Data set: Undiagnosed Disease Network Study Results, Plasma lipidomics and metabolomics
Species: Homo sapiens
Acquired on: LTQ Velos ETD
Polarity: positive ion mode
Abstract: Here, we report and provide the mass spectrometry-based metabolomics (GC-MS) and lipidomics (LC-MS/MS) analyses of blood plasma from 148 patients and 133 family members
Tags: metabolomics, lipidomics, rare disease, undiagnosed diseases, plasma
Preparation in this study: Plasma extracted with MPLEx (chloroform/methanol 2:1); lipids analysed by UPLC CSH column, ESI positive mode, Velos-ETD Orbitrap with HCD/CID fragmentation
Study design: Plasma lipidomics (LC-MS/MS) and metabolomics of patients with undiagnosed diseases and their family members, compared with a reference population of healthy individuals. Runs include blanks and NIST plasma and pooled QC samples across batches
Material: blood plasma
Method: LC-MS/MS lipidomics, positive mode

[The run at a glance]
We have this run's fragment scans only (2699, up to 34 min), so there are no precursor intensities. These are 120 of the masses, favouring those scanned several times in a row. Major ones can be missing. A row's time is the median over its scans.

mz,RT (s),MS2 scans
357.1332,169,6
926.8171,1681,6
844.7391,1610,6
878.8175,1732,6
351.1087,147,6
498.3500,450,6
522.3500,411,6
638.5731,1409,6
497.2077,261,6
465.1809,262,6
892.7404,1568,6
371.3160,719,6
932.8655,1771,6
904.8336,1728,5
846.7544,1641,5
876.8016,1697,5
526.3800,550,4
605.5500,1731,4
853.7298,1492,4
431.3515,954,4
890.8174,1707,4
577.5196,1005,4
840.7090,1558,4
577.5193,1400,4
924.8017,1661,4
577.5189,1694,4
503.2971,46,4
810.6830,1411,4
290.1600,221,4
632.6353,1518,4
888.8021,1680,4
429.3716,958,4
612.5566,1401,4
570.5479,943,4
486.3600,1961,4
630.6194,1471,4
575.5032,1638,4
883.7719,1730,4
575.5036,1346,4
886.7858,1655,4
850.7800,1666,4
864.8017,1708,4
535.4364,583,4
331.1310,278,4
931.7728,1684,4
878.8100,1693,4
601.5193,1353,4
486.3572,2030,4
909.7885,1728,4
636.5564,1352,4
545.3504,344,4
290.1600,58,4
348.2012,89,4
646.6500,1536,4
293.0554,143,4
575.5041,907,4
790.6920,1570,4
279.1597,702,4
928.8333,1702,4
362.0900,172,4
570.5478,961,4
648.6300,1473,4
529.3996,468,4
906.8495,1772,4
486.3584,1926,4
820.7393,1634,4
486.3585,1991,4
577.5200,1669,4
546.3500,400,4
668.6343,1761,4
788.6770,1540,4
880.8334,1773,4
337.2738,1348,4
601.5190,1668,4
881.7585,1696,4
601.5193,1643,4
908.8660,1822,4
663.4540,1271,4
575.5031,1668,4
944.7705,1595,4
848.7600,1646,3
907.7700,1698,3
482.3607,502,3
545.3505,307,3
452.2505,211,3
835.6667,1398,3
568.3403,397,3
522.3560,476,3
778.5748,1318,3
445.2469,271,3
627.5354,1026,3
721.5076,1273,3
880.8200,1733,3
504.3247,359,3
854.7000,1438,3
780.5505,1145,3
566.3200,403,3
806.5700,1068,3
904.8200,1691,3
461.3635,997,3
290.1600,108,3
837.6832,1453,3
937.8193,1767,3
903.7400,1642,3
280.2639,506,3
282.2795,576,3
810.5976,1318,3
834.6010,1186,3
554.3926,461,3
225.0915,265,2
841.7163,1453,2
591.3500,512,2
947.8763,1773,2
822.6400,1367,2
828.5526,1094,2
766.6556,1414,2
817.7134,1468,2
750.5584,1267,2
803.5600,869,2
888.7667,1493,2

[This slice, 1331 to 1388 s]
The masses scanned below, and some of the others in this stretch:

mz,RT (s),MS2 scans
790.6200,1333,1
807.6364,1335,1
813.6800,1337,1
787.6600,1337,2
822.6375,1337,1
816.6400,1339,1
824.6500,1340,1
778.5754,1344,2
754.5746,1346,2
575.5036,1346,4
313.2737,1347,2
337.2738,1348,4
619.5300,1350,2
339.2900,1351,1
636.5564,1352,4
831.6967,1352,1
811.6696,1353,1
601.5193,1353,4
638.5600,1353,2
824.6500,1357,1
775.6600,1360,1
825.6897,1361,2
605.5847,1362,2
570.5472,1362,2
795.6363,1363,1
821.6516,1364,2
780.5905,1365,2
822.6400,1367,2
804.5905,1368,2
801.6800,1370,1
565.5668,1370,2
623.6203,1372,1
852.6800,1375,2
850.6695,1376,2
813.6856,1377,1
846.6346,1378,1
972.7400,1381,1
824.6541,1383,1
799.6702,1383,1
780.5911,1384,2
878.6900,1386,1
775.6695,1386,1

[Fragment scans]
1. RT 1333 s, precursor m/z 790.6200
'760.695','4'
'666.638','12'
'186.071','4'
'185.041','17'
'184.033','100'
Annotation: Ion formula probably C47H84NO8+. This scan alone may not settle the call. Some main peaks are unassigned, so the spectrum may be mixed.

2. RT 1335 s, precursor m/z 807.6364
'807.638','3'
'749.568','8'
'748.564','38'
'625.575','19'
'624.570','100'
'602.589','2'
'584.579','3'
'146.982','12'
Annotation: Tentatively the lipid SM 40:2;O2 (C45H89N2O6P, [M+Na]+).
Peak assignments:
146.982 C2H5NaO4P+
748.564 C42H80NNaO6P+ loss of C3H9N
807.638 precursor

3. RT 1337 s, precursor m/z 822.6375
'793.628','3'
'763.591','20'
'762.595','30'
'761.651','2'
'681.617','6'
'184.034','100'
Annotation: Ion formula probably C48H89NO7P+. This scan alone may not settle the call. Some main peaks are unassigned, so the spectrum may be mixed.

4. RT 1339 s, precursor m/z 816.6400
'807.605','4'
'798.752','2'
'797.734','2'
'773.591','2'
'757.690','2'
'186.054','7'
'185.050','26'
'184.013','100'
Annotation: Ion formula probably C46H89NO8P+. What was isolated is the M+2 isotope of that ion.

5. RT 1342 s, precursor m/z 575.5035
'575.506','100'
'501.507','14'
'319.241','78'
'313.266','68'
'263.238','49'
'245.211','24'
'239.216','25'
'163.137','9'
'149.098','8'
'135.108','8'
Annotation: Composition C37H67O4+; not identified further. This scan alone may not settle the call.

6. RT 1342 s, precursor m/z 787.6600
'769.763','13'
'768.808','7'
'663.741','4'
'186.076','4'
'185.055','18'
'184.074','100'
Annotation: Tentatively the lipid SM 40:2;O2 (C45H89N2O6P, [M+H]+). What was isolated is the M+2 isotope of that ion.

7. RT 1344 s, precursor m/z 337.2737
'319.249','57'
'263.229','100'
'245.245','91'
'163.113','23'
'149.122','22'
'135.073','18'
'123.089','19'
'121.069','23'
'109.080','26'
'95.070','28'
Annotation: Composition C21H37O3+; not identified further. This scan alone may not settle the call. Some main peaks are unassigned, so the spectrum may be mixed.

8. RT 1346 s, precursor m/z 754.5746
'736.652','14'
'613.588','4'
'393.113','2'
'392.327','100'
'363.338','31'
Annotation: Ion formula probably C43H81NO7P+.

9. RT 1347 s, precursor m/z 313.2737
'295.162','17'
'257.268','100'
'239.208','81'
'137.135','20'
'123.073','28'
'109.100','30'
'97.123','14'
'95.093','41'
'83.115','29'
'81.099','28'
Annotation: Composition C19H37O3+; not identified further. This scan alone may not settle the call. Some main peaks are unassigned, so the spectrum may be mixed.

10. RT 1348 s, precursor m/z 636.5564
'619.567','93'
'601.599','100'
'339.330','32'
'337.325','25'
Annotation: Reads as inorganic or metal-containing ion.

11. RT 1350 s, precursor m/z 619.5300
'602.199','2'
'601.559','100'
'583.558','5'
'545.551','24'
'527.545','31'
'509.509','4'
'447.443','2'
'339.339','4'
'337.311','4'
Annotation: Reads as inorganic or metal-containing ion.

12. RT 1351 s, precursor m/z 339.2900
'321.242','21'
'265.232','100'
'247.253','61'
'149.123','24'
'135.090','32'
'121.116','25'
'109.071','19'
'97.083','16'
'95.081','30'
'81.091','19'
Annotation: Ion formula probably C21H39O3+. This scan alone may not settle the call. Some main peaks are unassigned, so the spectrum may be mixed.

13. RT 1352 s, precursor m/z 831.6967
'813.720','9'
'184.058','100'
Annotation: Ion formula probably C47H96N2O7P+. This scan alone may not settle the call.

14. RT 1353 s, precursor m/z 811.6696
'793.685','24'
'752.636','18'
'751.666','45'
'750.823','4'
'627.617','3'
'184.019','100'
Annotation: Likely the lipid SM 42:3;O2 (C47H91N2O6P, [M+H]+). This scan alone may not settle the call.
Peak assignments:
752.636 C45H87NO5P+ loss of C2H5NO

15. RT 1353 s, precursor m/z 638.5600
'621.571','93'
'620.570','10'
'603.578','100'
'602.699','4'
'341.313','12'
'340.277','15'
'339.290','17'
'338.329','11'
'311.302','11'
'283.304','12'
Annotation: Reads as inorganic or metal-containing ion. This scan alone may not settle the call.

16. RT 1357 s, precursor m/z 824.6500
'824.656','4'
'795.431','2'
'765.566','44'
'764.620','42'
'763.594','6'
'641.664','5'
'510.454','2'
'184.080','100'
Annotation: Ion formula probably C48H91NO7P+. This scan alone may not settle the call. Some main peaks are unassigned, so the spectrum may be mixed.

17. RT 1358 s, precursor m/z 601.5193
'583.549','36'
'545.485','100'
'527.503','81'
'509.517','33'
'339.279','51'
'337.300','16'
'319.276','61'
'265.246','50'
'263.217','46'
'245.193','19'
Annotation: Ion formula probably C39H69O4+. This scan alone may not settle the call. Some main peaks are unassigned, so the spectrum may be mixed.

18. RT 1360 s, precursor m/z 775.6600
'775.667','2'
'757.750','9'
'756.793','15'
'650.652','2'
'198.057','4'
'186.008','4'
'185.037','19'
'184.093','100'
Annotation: Ion formula probably C44H90N2O6P+. What was isolated is the M+2 isotope of that ion.

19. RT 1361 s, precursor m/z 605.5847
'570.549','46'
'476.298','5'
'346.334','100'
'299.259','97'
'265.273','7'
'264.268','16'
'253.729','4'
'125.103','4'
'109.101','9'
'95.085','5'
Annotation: Reads as inorganic or metal-containing ion. This scan alone may not settle the call.

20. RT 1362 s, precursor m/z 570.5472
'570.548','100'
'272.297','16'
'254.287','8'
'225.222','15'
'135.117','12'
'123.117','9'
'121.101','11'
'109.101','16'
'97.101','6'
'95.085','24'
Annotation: By mass alone: 135.117 C10H15+, 123.117 C9H15+, 121.101 C9H13+, 109.101 C8H13+, 97.101 C7H13+, 95.085 C7H11+. No confident formula. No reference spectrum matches.

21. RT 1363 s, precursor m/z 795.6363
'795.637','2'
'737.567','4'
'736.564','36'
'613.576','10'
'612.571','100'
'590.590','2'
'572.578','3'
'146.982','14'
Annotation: Ion C44H89N2NaO6P+, likely [M+Na]+ of C44H89N2O6P; structure open. Class: Sphingolipids.
Peak assignments:
146.982 C2H5NaO4P+
736.564 C41H80NNaO6P+ loss of C3H9N
795.637 precursor

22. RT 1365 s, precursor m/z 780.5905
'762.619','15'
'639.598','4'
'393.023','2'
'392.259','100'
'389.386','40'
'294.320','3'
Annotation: Ion formula probably C45H83NO7P+. Class: Glycerophospholipids.
Peak assignments:
392.259 C26H34NO2+

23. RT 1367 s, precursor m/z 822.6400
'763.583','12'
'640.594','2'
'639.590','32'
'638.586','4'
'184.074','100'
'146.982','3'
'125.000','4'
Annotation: Tentatively the lipid PC O-40:5 (C48H88NO7P, [M+H]+).
Peak assignments:
184.074 C5H15NO4P+
638.586 C43H76NO2+
639.590 C47H75+

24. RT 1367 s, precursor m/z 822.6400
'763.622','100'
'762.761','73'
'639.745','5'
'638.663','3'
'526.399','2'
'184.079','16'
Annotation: Ion C48H89NO7P+, likely [M+H]+ of C48H88NO7P; structure open. This scan alone may not settle the call.
Peak assignments:
763.622 C46H86NO5P+•

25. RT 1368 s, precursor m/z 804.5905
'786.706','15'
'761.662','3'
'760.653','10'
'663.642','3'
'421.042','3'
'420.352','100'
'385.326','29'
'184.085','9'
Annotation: Composition C47H83NO7P+; not identified further. Class: Glycerophospholipids. This scan alone may not settle the call.

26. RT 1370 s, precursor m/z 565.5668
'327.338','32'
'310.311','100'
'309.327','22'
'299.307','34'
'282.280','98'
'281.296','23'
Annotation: [M+H]+ of C36H72N2O2; probably N-[2-(hexadecanoylamino)ethyl]octadecanamide, CCCCCCCCCCCCCCCCCC(=O)NCCNC(=O)CCCCCCCCCCCCCCC or a near isomer. Class: Fatty Acyls.
Peak assignments:
281.296 C18H37N2+
282.280 C18H36NO+
299.307 C18H39N2O+
309.327 C20H41N2+
310.311 C20H40NO+
327.338 C20H43N2O+

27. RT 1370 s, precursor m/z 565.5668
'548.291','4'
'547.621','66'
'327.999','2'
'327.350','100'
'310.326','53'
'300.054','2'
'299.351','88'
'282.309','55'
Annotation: Composition C36H73N2O2+; not identified further. This scan alone may not settle the call. Some main peaks are unassigned, so the spectrum may be mixed.

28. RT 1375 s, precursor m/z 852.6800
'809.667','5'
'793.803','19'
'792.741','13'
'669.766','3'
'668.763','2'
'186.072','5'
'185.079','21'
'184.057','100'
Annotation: Ion formula probably C50H95NO7P+. This scan alone may not settle the call.

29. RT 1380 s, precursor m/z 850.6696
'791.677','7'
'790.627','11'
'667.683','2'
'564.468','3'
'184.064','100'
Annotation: Tentatively the lipid PC 42:3 (C50H94NO8P, [M+H-H2O]+). This scan alone may not settle the call.
Peak assignments:
790.627 C48H87O6P+•

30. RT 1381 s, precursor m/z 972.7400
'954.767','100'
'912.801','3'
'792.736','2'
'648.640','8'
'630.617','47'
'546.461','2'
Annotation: Ion formula probably C54H102NO13+. This scan alone may not settle the call. Some main peaks are unassigned, so the spectrum may be mixed.

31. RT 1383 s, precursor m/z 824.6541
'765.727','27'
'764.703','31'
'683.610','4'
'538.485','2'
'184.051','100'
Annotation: Ion formula probably C48H91NO7P+. This scan alone may not settle the call.
Peak assignments:
184.051 C12H8O2+•

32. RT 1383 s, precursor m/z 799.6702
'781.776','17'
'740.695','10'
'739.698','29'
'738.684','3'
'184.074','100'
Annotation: SM 41:2;O2, C46H91N2O6P, [M+H]+; sphingomyelin by its class-specific fragments.
Peak assignments:
184.074 C5H15NO4P+

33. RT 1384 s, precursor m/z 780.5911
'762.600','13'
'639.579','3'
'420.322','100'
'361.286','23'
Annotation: Composition C45H83NO7P+; not identified further.

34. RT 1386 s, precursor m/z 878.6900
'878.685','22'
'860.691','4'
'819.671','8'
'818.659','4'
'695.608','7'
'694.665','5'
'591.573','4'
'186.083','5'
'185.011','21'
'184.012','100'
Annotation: Ion formula probably C52H95NO7P+. What was isolated is the M+2 isotope of that ion.

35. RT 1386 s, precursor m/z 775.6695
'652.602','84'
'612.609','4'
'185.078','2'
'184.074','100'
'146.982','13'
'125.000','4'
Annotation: Tentatively the lipid SM 39:0;O2 (C44H91N2O6P, [M+H]+).
Peak assignments:
125.000 C2H6O4P+
184.074 C5H15NO4P+
612.609 C42H78NO+

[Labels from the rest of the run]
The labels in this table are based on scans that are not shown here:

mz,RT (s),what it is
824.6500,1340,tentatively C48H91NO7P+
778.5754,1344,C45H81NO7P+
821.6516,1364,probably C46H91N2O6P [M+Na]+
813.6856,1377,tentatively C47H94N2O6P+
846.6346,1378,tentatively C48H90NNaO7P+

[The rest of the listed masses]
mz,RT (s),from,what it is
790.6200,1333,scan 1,tentatively C47H84NO8+ (the spectrum may be mixed)
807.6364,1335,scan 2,"tentatively SM 40:2;O2, C45H89N2O6P [M+Na]+"
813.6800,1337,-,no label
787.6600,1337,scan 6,perhaps an isotope peak of C45H90N2O6P+
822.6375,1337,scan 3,tentatively C48H89NO7P+ (the spectrum may be mixed)
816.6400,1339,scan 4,perhaps an isotope peak of C46H89NO8P+
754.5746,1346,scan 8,tentatively C43H81NO7P+
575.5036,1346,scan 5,probably C37H67O4+
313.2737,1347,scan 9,probably C19H37O3+ (the spectrum may be mixed)
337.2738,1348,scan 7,probably C21H37O3+ (the spectrum may be mixed)
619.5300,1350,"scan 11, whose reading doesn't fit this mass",no label
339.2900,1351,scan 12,tentatively C21H39O3+ (the spectrum may be mixed)
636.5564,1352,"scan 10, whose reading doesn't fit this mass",no label
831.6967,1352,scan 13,tentatively C47H96N2O7P+
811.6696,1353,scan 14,"likely SM 42:3;O2, C47H91N2O6P [M+H]+"
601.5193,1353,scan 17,tentatively C39H69O4+ (the spectrum may be mixed)
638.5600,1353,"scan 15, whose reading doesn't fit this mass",no label
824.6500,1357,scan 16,tentatively C48H91NO7P+ (the spectrum may be mixed)
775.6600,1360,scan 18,perhaps an isotope peak of C44H90N2O6P+
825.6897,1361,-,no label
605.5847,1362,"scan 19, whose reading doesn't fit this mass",no label
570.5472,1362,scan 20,no label
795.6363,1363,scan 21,probably C44H89N2O6P [M+Na]+
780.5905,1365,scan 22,tentatively C45H83NO7P+
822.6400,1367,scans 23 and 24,"tentatively PC O-40:5, C48H88NO7P [M+H]+"
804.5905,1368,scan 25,probably C47H83NO7P+
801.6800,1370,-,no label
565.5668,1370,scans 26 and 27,"likely N-[2-(hexadecanoylamino)ethyl]octadecanamide or an isomer, C36H72N2O2 [M+H]+, usually a lab contaminant"
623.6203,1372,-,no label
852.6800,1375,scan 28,tentatively C50H95NO7P+
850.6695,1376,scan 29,"tentatively PC 42:3, C50H94NO8P [M+H-H2O]+"
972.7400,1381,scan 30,tentatively C54H102NO13+ (the spectrum may be mixed)
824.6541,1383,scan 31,tentatively C48H91NO7P+
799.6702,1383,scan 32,"SM 41:2;O2, C46H91N2O6P [M+H]+"
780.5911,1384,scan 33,probably C45H83NO7P+
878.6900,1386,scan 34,perhaps an isotope peak of C52H95NO7P+
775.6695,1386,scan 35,"tentatively SM 39:0;O2, C44H91N2O6P [M+H]+"